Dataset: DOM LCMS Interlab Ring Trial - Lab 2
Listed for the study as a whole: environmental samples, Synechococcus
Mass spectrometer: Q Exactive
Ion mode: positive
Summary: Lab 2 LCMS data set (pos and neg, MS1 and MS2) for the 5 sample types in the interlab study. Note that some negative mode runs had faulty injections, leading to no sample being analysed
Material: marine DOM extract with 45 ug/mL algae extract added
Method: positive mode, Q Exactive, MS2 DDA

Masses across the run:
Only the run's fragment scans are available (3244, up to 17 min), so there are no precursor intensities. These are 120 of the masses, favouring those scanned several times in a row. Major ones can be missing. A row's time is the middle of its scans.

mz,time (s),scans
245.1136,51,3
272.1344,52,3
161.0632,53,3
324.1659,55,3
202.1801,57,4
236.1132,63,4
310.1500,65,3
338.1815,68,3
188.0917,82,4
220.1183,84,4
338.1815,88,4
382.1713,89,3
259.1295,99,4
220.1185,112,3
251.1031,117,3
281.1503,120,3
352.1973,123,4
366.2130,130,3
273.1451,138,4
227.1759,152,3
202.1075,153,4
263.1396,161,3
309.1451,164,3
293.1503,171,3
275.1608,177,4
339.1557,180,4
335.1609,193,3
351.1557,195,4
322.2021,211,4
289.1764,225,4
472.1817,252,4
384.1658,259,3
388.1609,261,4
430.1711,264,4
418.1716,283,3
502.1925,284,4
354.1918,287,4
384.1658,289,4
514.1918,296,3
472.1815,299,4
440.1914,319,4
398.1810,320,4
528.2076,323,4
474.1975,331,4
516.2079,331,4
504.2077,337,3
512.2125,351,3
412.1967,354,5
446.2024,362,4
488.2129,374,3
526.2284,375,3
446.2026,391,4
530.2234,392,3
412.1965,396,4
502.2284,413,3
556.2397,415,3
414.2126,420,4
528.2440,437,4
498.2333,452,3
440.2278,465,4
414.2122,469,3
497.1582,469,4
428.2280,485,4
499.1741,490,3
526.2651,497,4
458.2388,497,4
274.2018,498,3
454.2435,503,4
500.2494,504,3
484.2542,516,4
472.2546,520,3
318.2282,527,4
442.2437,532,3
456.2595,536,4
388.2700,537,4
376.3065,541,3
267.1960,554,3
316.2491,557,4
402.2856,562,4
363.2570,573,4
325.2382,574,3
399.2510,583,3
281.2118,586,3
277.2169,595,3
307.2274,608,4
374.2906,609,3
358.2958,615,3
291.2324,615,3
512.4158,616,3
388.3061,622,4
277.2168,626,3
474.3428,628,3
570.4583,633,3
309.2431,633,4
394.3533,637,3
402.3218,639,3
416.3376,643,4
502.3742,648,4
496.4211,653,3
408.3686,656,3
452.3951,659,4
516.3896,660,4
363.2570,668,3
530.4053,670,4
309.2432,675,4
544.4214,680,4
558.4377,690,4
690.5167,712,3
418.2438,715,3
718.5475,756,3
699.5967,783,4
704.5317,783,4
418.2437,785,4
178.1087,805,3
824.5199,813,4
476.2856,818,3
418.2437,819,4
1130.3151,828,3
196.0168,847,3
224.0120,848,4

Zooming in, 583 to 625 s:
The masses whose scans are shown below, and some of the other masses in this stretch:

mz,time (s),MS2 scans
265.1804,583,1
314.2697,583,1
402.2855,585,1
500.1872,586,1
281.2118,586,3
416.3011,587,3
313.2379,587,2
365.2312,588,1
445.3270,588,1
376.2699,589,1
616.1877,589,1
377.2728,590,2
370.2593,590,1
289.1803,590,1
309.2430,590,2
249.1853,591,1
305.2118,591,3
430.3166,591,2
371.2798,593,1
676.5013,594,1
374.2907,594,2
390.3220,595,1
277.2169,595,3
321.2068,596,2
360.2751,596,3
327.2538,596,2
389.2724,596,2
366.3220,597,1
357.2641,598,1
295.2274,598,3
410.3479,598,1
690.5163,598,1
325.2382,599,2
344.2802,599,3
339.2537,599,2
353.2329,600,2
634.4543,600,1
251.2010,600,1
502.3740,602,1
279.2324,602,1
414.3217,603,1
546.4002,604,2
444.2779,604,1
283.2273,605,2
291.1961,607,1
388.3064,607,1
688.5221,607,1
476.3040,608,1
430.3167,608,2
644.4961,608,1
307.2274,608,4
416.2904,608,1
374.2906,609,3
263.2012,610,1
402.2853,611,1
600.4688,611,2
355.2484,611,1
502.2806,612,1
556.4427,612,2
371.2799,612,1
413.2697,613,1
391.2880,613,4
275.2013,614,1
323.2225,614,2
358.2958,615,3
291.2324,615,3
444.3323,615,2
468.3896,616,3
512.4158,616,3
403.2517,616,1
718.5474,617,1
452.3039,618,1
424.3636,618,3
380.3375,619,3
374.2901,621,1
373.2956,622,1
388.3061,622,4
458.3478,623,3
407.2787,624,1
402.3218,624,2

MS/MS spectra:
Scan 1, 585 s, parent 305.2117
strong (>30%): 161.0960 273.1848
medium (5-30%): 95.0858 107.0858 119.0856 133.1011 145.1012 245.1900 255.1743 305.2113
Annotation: Composition C19H29O3+; not identified further. Confidence 1.00.
Peak assignments: 305.2113 = precursor | 273.1848 = C18H25O2+ (CH4O lost) | 255.1743 = C18H23O+ | 245.1900 = C17H25O+ (C2H4O2 lost) | 161.0960 = C11H13O+ | 145.1012 = C11H13+ | 133.1011 = C10H13+ | 119.0856 = C9H11+ | 107.0858 = C8H11+ | 95.0858 = C7H11+

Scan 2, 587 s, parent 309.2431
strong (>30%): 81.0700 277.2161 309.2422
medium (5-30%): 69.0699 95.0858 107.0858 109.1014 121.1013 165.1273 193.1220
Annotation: A weak lead: FA 18:3;O methyl ester, C19H32O3, [M+H]+. Confidence 0.62.
Peak assignments: 309.2422 = precursor | 277.2161 = C18H29O2+ (CH4O lost) | 193.1220 = C12H17O2+ | 165.1273 = C11H17O+ | 121.1013 = C9H13+ | 109.1014 = C8H13+ | 107.0858 = C8H11+ | 95.0858 = C7H11+ | 81.0700 = C6H9+ | 69.0699 = C5H9+

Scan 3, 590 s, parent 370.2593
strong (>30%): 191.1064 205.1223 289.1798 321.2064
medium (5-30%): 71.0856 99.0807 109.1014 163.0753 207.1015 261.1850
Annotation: C20H36NO5+; most likely C20H32O5 as [M+NH4]+. No structure assigned. Confidence 0.85.
Peak assignments: 321.2064 = C19H29O4+ | 289.1798 = C18H25O3+ | 261.1850 = C17H25O2+ | 191.1064 = C12H15O2+ | 163.0753 = C10H11O2+ | 109.1014 = C8H13+ | 99.0807 = C6H11O+ | 71.0856 = C5H11+

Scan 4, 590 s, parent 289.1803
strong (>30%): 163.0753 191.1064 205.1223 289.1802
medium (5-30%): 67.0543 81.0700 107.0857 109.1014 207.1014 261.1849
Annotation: Composition C18H25O3+; not identified further. Confidence 0.99.
Peak assignments: 289.1802 = precursor | 261.1849 = C17H25O2+ (CO lost) | 207.1014 = C12H15O3+ (C6H10 lost) | 205.1223 = C13H17O2+ (C5H8O lost) | 191.1064 = C12H15O2+ (C6H10O lost) | 163.0753 = C10H11O2+ | 109.1014 = C8H13+ | 107.0857 = C8H11+ | 81.0700 = C6H9+ | 67.0543 = C5H7+

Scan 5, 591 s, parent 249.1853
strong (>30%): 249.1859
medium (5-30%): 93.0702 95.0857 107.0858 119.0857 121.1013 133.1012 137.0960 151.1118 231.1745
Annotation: Composition C16H25O2+; not identified further. Confidence 1.00.
Peak assignments: 249.1859 = precursor | 231.1745 = C16H23O+ (H2O lost) | 151.1118 = C10H15O+ (C6H10O lost) | 137.0960 = C9H13O+ | 133.1012 = C10H13+ | 121.1013 = C9H13+ | 119.0857 = C9H11+ | 107.0858 = C8H11+ | 95.0857 = C7H11+ | 93.0702 = C7H9+

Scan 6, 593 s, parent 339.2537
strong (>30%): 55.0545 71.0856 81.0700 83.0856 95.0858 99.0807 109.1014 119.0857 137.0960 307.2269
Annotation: Composition C20H35O4+; not identified further. Confidence 1.00.
Peak assignments: 307.2269 = C19H31O3+ (CH4O lost) | 137.0960 = C9H13O+ | 119.0857 = C9H11+ | 109.1014 = C8H13+ | 99.0807 = C6H11O+ | 95.0858 = C7H11+ | 83.0856 = C6H11+ | 81.0700 = C6H9+ | 71.0856 = C5H11+ | 55.0545 = C4H7+

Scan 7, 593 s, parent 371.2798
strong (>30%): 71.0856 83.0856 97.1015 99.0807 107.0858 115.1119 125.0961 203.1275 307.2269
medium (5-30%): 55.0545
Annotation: C21H39O5+; most likely C21H38O5 as [M+H]+. No structure assigned. Confidence 0.97.
Peak assignments: 307.2269 = C19H31O3+ | 203.1275 = C10H19O4+ | 125.0961 = C8H13O+ | 115.1119 = C7H15O+ | 107.0858 = C8H11+ | 99.0807 = C6H11O+ | 97.1015 = C7H13+ | 83.0856 = C6H11+ | 71.0856 = C5H11+ | 55.0545 = C4H7+

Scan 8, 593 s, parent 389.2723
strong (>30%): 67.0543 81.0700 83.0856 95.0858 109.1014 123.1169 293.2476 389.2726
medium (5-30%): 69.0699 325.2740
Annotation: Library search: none. Ranked ion formulas (unconfirmed): C21H41O4S+, score 0.54. Top candidate: [M+H]+ of C21H40O4S. If C21H41O4S+: fragment formulas: 325.2740 C20H37O3+, 293.2476 C19H33O2+, 123.1169 C9H15+, 109.1014 C8H13+, 95.0858 C7H11+, 83.0856 C6H11+, 81.0700 C6H9+, 69.0699 C5H9+, 67.0543 C5H7+.

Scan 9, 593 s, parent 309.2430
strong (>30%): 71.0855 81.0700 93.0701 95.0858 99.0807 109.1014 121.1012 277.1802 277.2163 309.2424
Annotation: Composition C19H33O3+; not identified further. Confidence 1.00.
Peak assignments: 309.2424 = precursor | 277.2163 = C18H29O2+ (CH4O lost) | 121.1012 = C9H13+ | 109.1014 = C8H13+ | 99.0807 = C6H11O+ | 95.0858 = C7H11+ | 93.0701 = C7H9+ | 81.0700 = C6H9+ | 71.0855 = C5H11+

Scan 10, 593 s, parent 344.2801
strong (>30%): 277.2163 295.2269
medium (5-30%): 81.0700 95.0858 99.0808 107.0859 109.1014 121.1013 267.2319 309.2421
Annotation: Composition C19H38NO4+; not identified further. Confidence 1.00. Class: Fatty Acyls.
Peak assignments: 309.2421 = C19H33O3+ (H2O + NH3 lost) | 295.2269 = C18H31O3+ | 277.2163 = C18H29O2+ | 267.2319 = C17H31O2+ (C2H7NO2 lost) | 121.1013 = C9H13+ | 109.1014 = C8H13+ | 107.0859 = C8H11+ | 99.0808 = C6H11O+ | 95.0858 = C7H11+ | 81.0700 = C6H9+

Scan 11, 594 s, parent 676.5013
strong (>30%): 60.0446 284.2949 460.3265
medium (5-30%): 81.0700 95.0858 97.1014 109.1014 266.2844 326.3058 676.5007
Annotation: C36H70NO10+; most likely C36H69NO10 as [M+H]+. No structure assigned. Confidence 0.73.
Peak assignments: 676.5007 = precursor | 460.3265 = C24H46NO7+ | 326.3058 = C20H40NO2+ | 284.2949 = C18H38NO+ | 266.2844 = C18H36N+ | 109.1014 = C8H13+ | 97.1014 = C7H13+ | 95.0858 = C7H11+ | 81.0700 = C6H9+ | 60.0446 = C2H6NO+

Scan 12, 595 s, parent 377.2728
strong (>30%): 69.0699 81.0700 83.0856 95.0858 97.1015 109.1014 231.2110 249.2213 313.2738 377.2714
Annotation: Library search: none. Ranked ion formulas (unconfirmed): C20H41O4S+, score 0.89. Top candidate: [M+H]+ of C20H40O4S. If C20H41O4S+: fragments: 313.2738 C19H37O3+, 249.2213 C17H29O+, 231.2110 C17H27+, 109.1014 C8H13+, 97.1015 C7H13+, 95.0858 C7H11+, 83.0856 C6H11+, 81.0700 C6H9+, 69.0699 C5H9+.

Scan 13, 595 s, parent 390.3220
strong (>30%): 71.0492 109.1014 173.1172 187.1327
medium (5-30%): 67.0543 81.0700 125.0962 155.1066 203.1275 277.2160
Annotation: C21H44NO5+; most likely C21H40O5 as [M+NH4]+. No structure assigned. Confidence 0.92. Class: Fatty Acyls.
Peak assignments: 277.2160 = C18H29O2+ | 203.1275 = C10H19O4+ | 187.1327 = C10H19O3+ | 173.1172 = C9H17O3+ | 155.1066 = C9H15O2+ | 125.0962 = C8H13O+ | 109.1014 = C8H13+ | 81.0700 = C6H9+ | 71.0492 = C4H7O+ | 67.0543 = C5H7+

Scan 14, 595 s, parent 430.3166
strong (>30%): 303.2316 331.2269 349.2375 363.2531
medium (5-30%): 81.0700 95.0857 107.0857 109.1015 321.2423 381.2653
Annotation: C23H44NO6+; most likely C23H40O6 as [M+NH4]+. No structure assigned. Confidence 0.98.
Peak assignments: 381.2653 = C22H37O5+ | 363.2531 = C22H35O4+ | 349.2375 = C21H33O4+ | 331.2269 = C21H31O3+ | 321.2423 = C20H33O3+ | 303.2316 = C20H31O2+ | 109.1015 = C8H13+ | 107.0857 = C8H11+ | 95.0857 = C7H11+ | 81.0700 = C6H9+

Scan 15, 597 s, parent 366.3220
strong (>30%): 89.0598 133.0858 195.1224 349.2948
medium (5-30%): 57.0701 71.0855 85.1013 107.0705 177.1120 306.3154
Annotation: C19H44NO5+; most likely C19H40O5 as [M+NH4]+. No structure assigned. Confidence 1.00.
Ranked candidates for C19H40O5 [M+NH4]+: 2-[2-[2-(2-undecoxyethoxy)ethoxy]ethoxy]ethanol, CCCCCCCCCCCOCCOCCOCCOCCO 0.50 | 2-[2-[2-[2-(9-methyldecoxy)ethoxy]ethoxy]ethoxy]ethanol, CC(C)CCCCCCCCOCCOCCOCCOCCO 0.04 | not listed 0.46
Peak assignments: 349.2948 = C19H41O5+ (NH3 lost) | 195.1224 = C8H19O5+ | 107.0705 = C4H11O3+ | 85.1013 = C6H13+ | 71.0855 = C5H11+ | 57.0701 = C4H9+

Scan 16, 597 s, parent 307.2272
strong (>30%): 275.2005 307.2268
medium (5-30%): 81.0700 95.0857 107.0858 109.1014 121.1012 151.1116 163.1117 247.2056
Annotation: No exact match. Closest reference: FA 18:2;O3 ([M+H-2H2O]+ 293.2111), shifted by +14.0157 (+CH2). That gives C19H31O3+. Likely change: one more CH2 (methylated form or homolog). The link is tentative.
Peak assignments: 307.2268 = precursor | 275.2005 = C18H27O2+ (CH4O lost) | 247.2056 = C17H27O+ (C2H4O2 lost) | 163.1117 = C11H15O+ | 151.1116 = C10H15O+ | 121.1012 = C9H13+ | 109.1014 = C8H13+ | 107.0858 = C8H11+ | 95.0857 = C7H11+ | 81.0700 = C6H9+

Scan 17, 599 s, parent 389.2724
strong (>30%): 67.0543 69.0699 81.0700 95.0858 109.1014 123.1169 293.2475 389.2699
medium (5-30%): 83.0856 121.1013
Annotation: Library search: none. Ranked ion formulas (unconfirmed): C21H41O4S+, score 0.54. Top candidate: [M+H]+ of C21H40O4S. If C21H41O4S+: assigned ions: 293.2475 C19H33O2+, 123.1169 C9H15+, 121.1013 C9H13+, 109.1014 C8H13+, 95.0858 C7H11+, 83.0856 C6H11+, 81.0700 C6H9+, 69.0699 C5H9+, 67.0543 C5H7+.

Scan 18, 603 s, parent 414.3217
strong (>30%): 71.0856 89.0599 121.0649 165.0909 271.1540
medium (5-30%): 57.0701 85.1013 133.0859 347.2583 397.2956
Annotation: Tentatively nonoxynol 4, CCCCCCCCCc1ccc(OCCOCCOCCOCCO)cc1 or a related isomer (C23H40O5, [M+NH4]+). Confidence 0.50.
Peak assignments: 397.2956 = C23H41O5+ (NH3 lost) | 347.2583 = C22H35O3+ | 271.1540 = C14H23O5+ | 165.0909 = C10H13O2+ | 121.0649 = C8H9O+ | 85.1013 = C6H13+ | 71.0856 = C5H11+ | 57.0701 = C4H9+

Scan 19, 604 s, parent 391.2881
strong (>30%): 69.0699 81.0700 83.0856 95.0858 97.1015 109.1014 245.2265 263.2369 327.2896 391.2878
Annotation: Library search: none. Ranked ion formulas (unconfirmed): C21H43O4S+, score 0.49. Low-mass fragments fit 109.1014 C8H13+, 97.1015 C7H13+, 95.0858 C7H11+, 83.0856 C6H11+, 81.0700 C6H9+, 69.0699 C5H9+.

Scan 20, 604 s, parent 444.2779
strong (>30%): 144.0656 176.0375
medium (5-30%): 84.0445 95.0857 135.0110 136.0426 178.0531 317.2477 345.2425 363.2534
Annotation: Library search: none. Ranked ion formulas (unconfirmed): C23H42NO5S+, score 0.84. If C23H42NO5S+: peaks explained: 363.2534 C22H35O4+, 345.2425 C22H33O3+, 317.2477 C21H33O2+, 178.0531 C6H12NO3S+, 176.0375 C6H10NO3S+, 144.0656 C6H10NO3+, 136.0426 C4H10NO2S+, 135.0110 C4H7O3S+, 95.0857 C7H11+, 84.0445 C4H6NO+.

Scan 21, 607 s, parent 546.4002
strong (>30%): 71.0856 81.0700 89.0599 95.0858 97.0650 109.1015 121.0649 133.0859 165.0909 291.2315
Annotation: Best ion formula, uncertain: C29H56NO8+. Confidence 0.90.
Ranked candidates for C29H52O8 [M+NH4]+: CCCCCCCCCc1ccc(OCCOCCOCCOCCOCCOCCOCCO)cc1 0.19 | not listed 0.81
Peak assignments: 291.2315 = C19H31O2+ | 165.0909 = C10H13O2+ | 121.0649 = C8H9O+ | 109.1015 = C8H13+ | 97.0650 = C6H9O+ | 95.0858 = C7H11+ | 81.0700 = C6H9+ | 71.0856 = C5H11+

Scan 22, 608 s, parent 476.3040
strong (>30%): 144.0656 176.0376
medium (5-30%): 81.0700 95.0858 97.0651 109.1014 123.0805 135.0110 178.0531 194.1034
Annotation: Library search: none. Ranked ion formulas (unconfirmed): C24H46NO6S+, score 0.75. If C24H46NO6S+: assigned product ions: 194.1034 C7H16NO5+, 178.0531 C6H12NO3S+, 176.0376 C6H10NO3S+, 144.0656 C6H10NO3+, 135.0110 C4H7O3S+, 109.1014 C8H13+, 97.0651 C6H9O+, 95.0858 C7H11+, 81.0700 C6H9+.

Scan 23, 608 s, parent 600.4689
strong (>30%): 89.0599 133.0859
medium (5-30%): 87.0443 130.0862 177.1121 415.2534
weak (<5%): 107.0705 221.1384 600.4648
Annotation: Likely Polidocanol, CCCCCCCCCCCCOCCOCCOCCOCCOCCOCCOCCOCCOCCO or a close isomer (C30H62O10, [M+NH4]+). Confidence 0.86. Class: Organooxygen compounds.
Peak assignments: 600.4648 = precursor | 415.2534 = C18H39O10+ | 177.1121 = C8H17O4+ | 133.0859 = C6H13O3+ | 107.0705 = C4H11O3+ | 89.0599 = C4H9O2+ | 87.0443 = C4H7O2+

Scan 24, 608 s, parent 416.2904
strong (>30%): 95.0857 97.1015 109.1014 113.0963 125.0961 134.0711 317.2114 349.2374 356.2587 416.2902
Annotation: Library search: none. Ranked ion formulas (unconfirmed): C24H38N3O3+, score 0.10. Low-mass fragments fit 134.0711 C7H8N3+, 125.0961 C8H13O+, 113.0963 C7H13O+, 109.1014 C8H13+, 97.1015 C7H13+, 95.0857 C7H11+.

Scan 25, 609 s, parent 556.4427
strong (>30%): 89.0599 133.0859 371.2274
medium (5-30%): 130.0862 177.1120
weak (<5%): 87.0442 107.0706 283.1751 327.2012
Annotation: Likely Octaethylene glycol monododecyl ether, CCCCCCCCCCCCOCCOCCOCCOCCOCCOCCOCCOCCO or a close isomer (C28H58O9, [M+NH4]+). Confidence 0.74. Class: Organooxygen compounds.
Peak assignments: 371.2274 = C16H35O9+ | 177.1120 = C8H17O4+ | 133.0859 = C6H13O3+ | 107.0706 = C4H11O3+ | 89.0599 = C4H9O2+ | 87.0442 = C4H7O2+

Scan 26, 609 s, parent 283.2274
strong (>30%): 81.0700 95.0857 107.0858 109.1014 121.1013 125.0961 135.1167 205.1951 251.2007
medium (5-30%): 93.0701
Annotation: A weak lead: FA 16:2;O methyl ester, C17H30O3, [M+H]+. Confidence 0.81.
Peak assignments: 251.2007 = C16H27O2+ (CH4O lost) | 205.1951 = C15H25+ (C2H6O3 lost) | 135.1167 = C10H15+ | 125.0961 = C8H13O+ | 121.1013 = C9H13+ | 109.1014 = C8H13+ | 107.0858 = C8H11+ | 95.0857 = C7H11+ | 93.0701 = C7H9+ | 81.0700 = C6H9+

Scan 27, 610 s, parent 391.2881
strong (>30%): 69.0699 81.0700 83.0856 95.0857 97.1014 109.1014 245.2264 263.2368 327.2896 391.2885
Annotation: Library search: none. Ranked ion formulas (unconfirmed): C21H43O4S+, score 0.48. Low-mass fragments fit 109.1014 C8H13+, 97.1014 C7H13+, 95.0857 C7H11+, 83.0856 C6H11+, 81.0700 C6H9+, 69.0699 C5H9+.

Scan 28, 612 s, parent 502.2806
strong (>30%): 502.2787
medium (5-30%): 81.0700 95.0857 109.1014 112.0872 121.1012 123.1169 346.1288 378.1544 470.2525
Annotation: C28H40NO7+; most likely C28H39NO7 as [M+H]+. No structure assigned. Confidence 0.80.
Peak assignments: 502.2787 = precursor | 470.2525 = C27H36NO6+ (CH4O lost) | 378.1544 = C19H24NO7+ | 346.1288 = C18H20NO6+ | 123.1169 = C9H15+ | 121.1012 = C9H13+ | 109.1014 = C8H13+ | 95.0857 = C7H11+ | 81.0700 = C6H9+

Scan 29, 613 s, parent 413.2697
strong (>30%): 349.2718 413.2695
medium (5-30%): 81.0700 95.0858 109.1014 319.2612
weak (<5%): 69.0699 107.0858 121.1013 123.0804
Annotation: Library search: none. No confident formula. Low-mass fragments fit 121.1013 C9H13+, 109.1014 C8H13+, 107.0858 C8H11+, 95.0858 C7H11+, 81.0700 C6H9+, 69.0699 C5H9+.

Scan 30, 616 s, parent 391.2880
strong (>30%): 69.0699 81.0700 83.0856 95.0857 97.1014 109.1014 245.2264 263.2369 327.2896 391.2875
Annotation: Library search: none. Ranked ion formulas (unconfirmed): C21H43O4S+, score 0.48. Low-mass fragments fit 109.1014 C8H13+, 97.1014 C7H13+, 95.0857 C7H11+, 83.0856 C6H11+, 81.0700 C6H9+, 69.0699 C5H9+.

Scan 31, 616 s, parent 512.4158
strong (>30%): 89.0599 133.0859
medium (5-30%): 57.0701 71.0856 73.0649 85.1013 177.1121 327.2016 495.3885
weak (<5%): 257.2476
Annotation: Tentatively Dodecylheptaglycol, CCCCCCCCCCCCOCCOCCOCCOCCOCCOCCOCCO or a related isomer (C26H54O8, [M+NH4]+). Confidence 0.52. Class: Organooxygen compounds.
Ranked candidates for C26H54O8 [M+NH4]+: Dodecylheptaglycol, CCCCCCCCCCCCOCCOCCOCCOCCOCCOCCOCCO 0.39 | not listed 0.61
Peak assignments: 495.3885 = C26H55O8+ (NH3 lost) | 327.2016 = C14H31O8+ | 257.2476 = C16H33O2+ | 177.1121 = C8H17O4+ | 133.0859 = C6H13O3+ | 89.0599 = C4H9O2+ | 85.1013 = C6H13+ | 73.0649 = C4H9O+ | 71.0856 = C5H11+ | 57.0701 = C4H9+

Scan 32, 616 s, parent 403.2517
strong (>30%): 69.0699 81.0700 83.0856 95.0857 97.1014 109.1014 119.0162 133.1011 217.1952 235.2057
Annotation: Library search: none. Ranked ion formulas (unconfirmed): C21H39O5S+, score 0.43. Low-mass fragments fit 133.1011 C10H13+, 109.1014 C8H13+, 97.1014 C7H13+, 95.0857 C7H11+, 83.0856 C6H11+, 81.0700 C6H9+, 69.0699 C5H9+.

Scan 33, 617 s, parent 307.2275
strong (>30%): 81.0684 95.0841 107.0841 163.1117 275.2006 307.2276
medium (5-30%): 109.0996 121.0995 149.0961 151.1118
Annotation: Composition C19H31O3+; not identified further. A better scan would help confirm this.

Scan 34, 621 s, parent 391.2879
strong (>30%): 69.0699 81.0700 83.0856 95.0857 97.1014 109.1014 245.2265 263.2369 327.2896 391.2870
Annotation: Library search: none. Ranked ion formulas (unconfirmed): C21H43O4S+, score 0.48. Low-mass fragments fit 109.1014 C8H13+, 97.1014 C7H13+, 95.0857 C7H11+, 83.0856 C6H11+, 81.0700 C6H9+, 69.0699 C5H9+.

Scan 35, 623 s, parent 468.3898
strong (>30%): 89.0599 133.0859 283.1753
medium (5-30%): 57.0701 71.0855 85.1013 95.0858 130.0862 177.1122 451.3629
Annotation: C24H54NO7+; most likely C24H50O7 as [M+NH4]+. No structure assigned. Confidence 0.80.
Ranked candidates for C24H50O7 [M+NH4]+: Hexaethylene glycol monododecyl ether, CCCCCCCCCCCCOCCOCCOCCOCCOCCOCCO 0.38 | CCCCCCCCCCC(C)OCCOCCOCCOCCOCCOCCO (in silico) 0.05 | not listed 0.57
Peak assignments: 451.3629 = C24H51O7+ (NH3 lost) | 283.1753 = C12H27O7+ | 95.0858 = C7H11+ | 85.1013 = C6H13+ | 71.0855 = C5H11+ | 57.0701 = C4H9+

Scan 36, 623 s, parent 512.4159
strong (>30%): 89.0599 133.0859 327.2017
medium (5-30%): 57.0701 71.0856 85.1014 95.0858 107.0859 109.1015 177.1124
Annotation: Tentatively Dodecylheptaglycol, CCCCCCCCCCCCOCCOCCOCCOCCOCCOCCOCCO or a related isomer (C26H54O8, [M+NH4]+). Confidence 0.64. Class: Organooxygen compounds.
Peak assignments: 327.2017 = C14H31O8+ | 177.1124 = C8H17O4+ | 133.0859 = C6H13O3+ | 109.1015 = C8H13+ | 107.0859 = C8H11+ | 95.0858 = C7H11+ | 89.0599 = C4H9O2+ | 85.1014 = C6H13+ | 71.0856 = C5H11+ | 57.0701 = C4H9+

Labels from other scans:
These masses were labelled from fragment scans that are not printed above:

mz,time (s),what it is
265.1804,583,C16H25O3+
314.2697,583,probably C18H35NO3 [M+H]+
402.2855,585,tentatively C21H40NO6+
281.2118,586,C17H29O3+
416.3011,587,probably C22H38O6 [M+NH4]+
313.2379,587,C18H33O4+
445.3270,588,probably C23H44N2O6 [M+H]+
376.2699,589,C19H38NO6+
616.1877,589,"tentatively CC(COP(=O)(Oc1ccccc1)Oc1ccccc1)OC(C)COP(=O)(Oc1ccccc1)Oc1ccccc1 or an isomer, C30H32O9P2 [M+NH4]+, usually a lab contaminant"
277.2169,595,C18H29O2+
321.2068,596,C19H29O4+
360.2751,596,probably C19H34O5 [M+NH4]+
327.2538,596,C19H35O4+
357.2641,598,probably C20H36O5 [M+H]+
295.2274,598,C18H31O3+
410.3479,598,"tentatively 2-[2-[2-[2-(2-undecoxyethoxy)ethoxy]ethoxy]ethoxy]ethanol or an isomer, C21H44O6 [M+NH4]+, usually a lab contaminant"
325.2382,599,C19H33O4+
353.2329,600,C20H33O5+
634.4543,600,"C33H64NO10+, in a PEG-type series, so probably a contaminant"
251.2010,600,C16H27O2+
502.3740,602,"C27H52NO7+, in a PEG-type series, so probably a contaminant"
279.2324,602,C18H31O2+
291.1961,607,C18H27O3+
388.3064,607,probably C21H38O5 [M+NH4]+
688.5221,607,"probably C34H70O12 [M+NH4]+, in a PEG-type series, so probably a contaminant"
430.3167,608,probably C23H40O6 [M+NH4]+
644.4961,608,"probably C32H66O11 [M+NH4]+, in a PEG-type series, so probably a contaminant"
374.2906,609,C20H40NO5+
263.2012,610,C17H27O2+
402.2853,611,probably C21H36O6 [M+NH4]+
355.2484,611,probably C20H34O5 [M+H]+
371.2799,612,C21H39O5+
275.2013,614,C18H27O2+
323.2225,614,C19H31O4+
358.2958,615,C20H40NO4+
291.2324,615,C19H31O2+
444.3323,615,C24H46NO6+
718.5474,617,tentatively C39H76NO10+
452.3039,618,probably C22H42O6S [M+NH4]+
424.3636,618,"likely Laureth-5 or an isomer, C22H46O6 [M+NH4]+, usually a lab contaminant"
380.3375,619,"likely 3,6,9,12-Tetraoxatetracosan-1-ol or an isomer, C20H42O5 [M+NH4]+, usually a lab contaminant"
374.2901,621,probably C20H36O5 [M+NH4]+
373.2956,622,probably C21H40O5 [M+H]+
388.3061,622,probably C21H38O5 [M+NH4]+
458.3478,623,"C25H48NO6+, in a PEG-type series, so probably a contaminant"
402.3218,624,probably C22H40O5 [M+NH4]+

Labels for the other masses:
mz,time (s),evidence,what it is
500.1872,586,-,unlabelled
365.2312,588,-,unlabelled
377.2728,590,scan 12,unlabelled
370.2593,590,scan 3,probably C20H32O5 [M+NH4]+
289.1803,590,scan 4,C18H25O3+
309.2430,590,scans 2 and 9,"tentatively FA 18:3;O methyl ester, C19H32O3 [M+H]+"
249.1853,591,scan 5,C16H25O2+
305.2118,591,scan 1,C19H29O3+
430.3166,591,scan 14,probably C23H40O6 [M+NH4]+
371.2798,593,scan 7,probably C21H38O5 [M+H]+
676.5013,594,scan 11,probably C36H69NO10 [M+H]+
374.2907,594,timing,probably [M+NH4]+ of the molecule that gives 357.2641 (C20H36O5)
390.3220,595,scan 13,probably C21H40O5 [M+NH4]+
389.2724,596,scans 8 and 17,unlabelled
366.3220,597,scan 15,probably C19H40O5 [M+NH4]+
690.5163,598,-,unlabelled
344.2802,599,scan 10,C19H38NO4+
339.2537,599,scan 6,C20H35O4+
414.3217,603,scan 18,"tentatively nonoxynol 4 or an isomer, C23H40O5 [M+NH4]+, usually a lab contaminant"
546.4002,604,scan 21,"tentatively C29H56NO8+, in a PEG-type series, so probably a contaminant"
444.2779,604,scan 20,unlabelled
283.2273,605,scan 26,"tentatively FA 16:2;O methyl ester, C17H30O3 [M+H]+"
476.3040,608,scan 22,unlabelled
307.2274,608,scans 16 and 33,C19H31O3+
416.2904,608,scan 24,unlabelled
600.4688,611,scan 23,"likely Polidocanol or an isomer, C30H62O10 [M+NH4]+, usually a lab contaminant"
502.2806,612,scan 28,probably C28H39NO7 [M+H]+
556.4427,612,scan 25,"likely Octaethylene glycol monododecyl ether or an isomer, C28H58O9 [M+NH4]+, usually a lab contaminant"
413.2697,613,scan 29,unlabelled
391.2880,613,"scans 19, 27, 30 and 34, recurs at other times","unlabelled (perhaps background, or a peak's tail)"
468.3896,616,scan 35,"probably C24H50O7 [M+NH4]+, in a PEG-type series, so probably a contaminant"
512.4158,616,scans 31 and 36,"tentatively Dodecylheptaglycol or an isomer, C26H54O8 [M+NH4]+, usually a lab contaminant"
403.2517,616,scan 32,unlabelled
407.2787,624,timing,probably [M+Na]+ of the molecule that gives 402.3218 (C22H40O5)

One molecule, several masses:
- At 598 s, 2 masses probably come from one molecule, C20H36O5: 357.2641 [M+H]+ and 374.2907 [M+NH4]+.
- At 624 s, 2 masses probably come from one molecule, C22H40O5: 402.3218 [M+NH4]+ and 407.2787 [M+Na]+.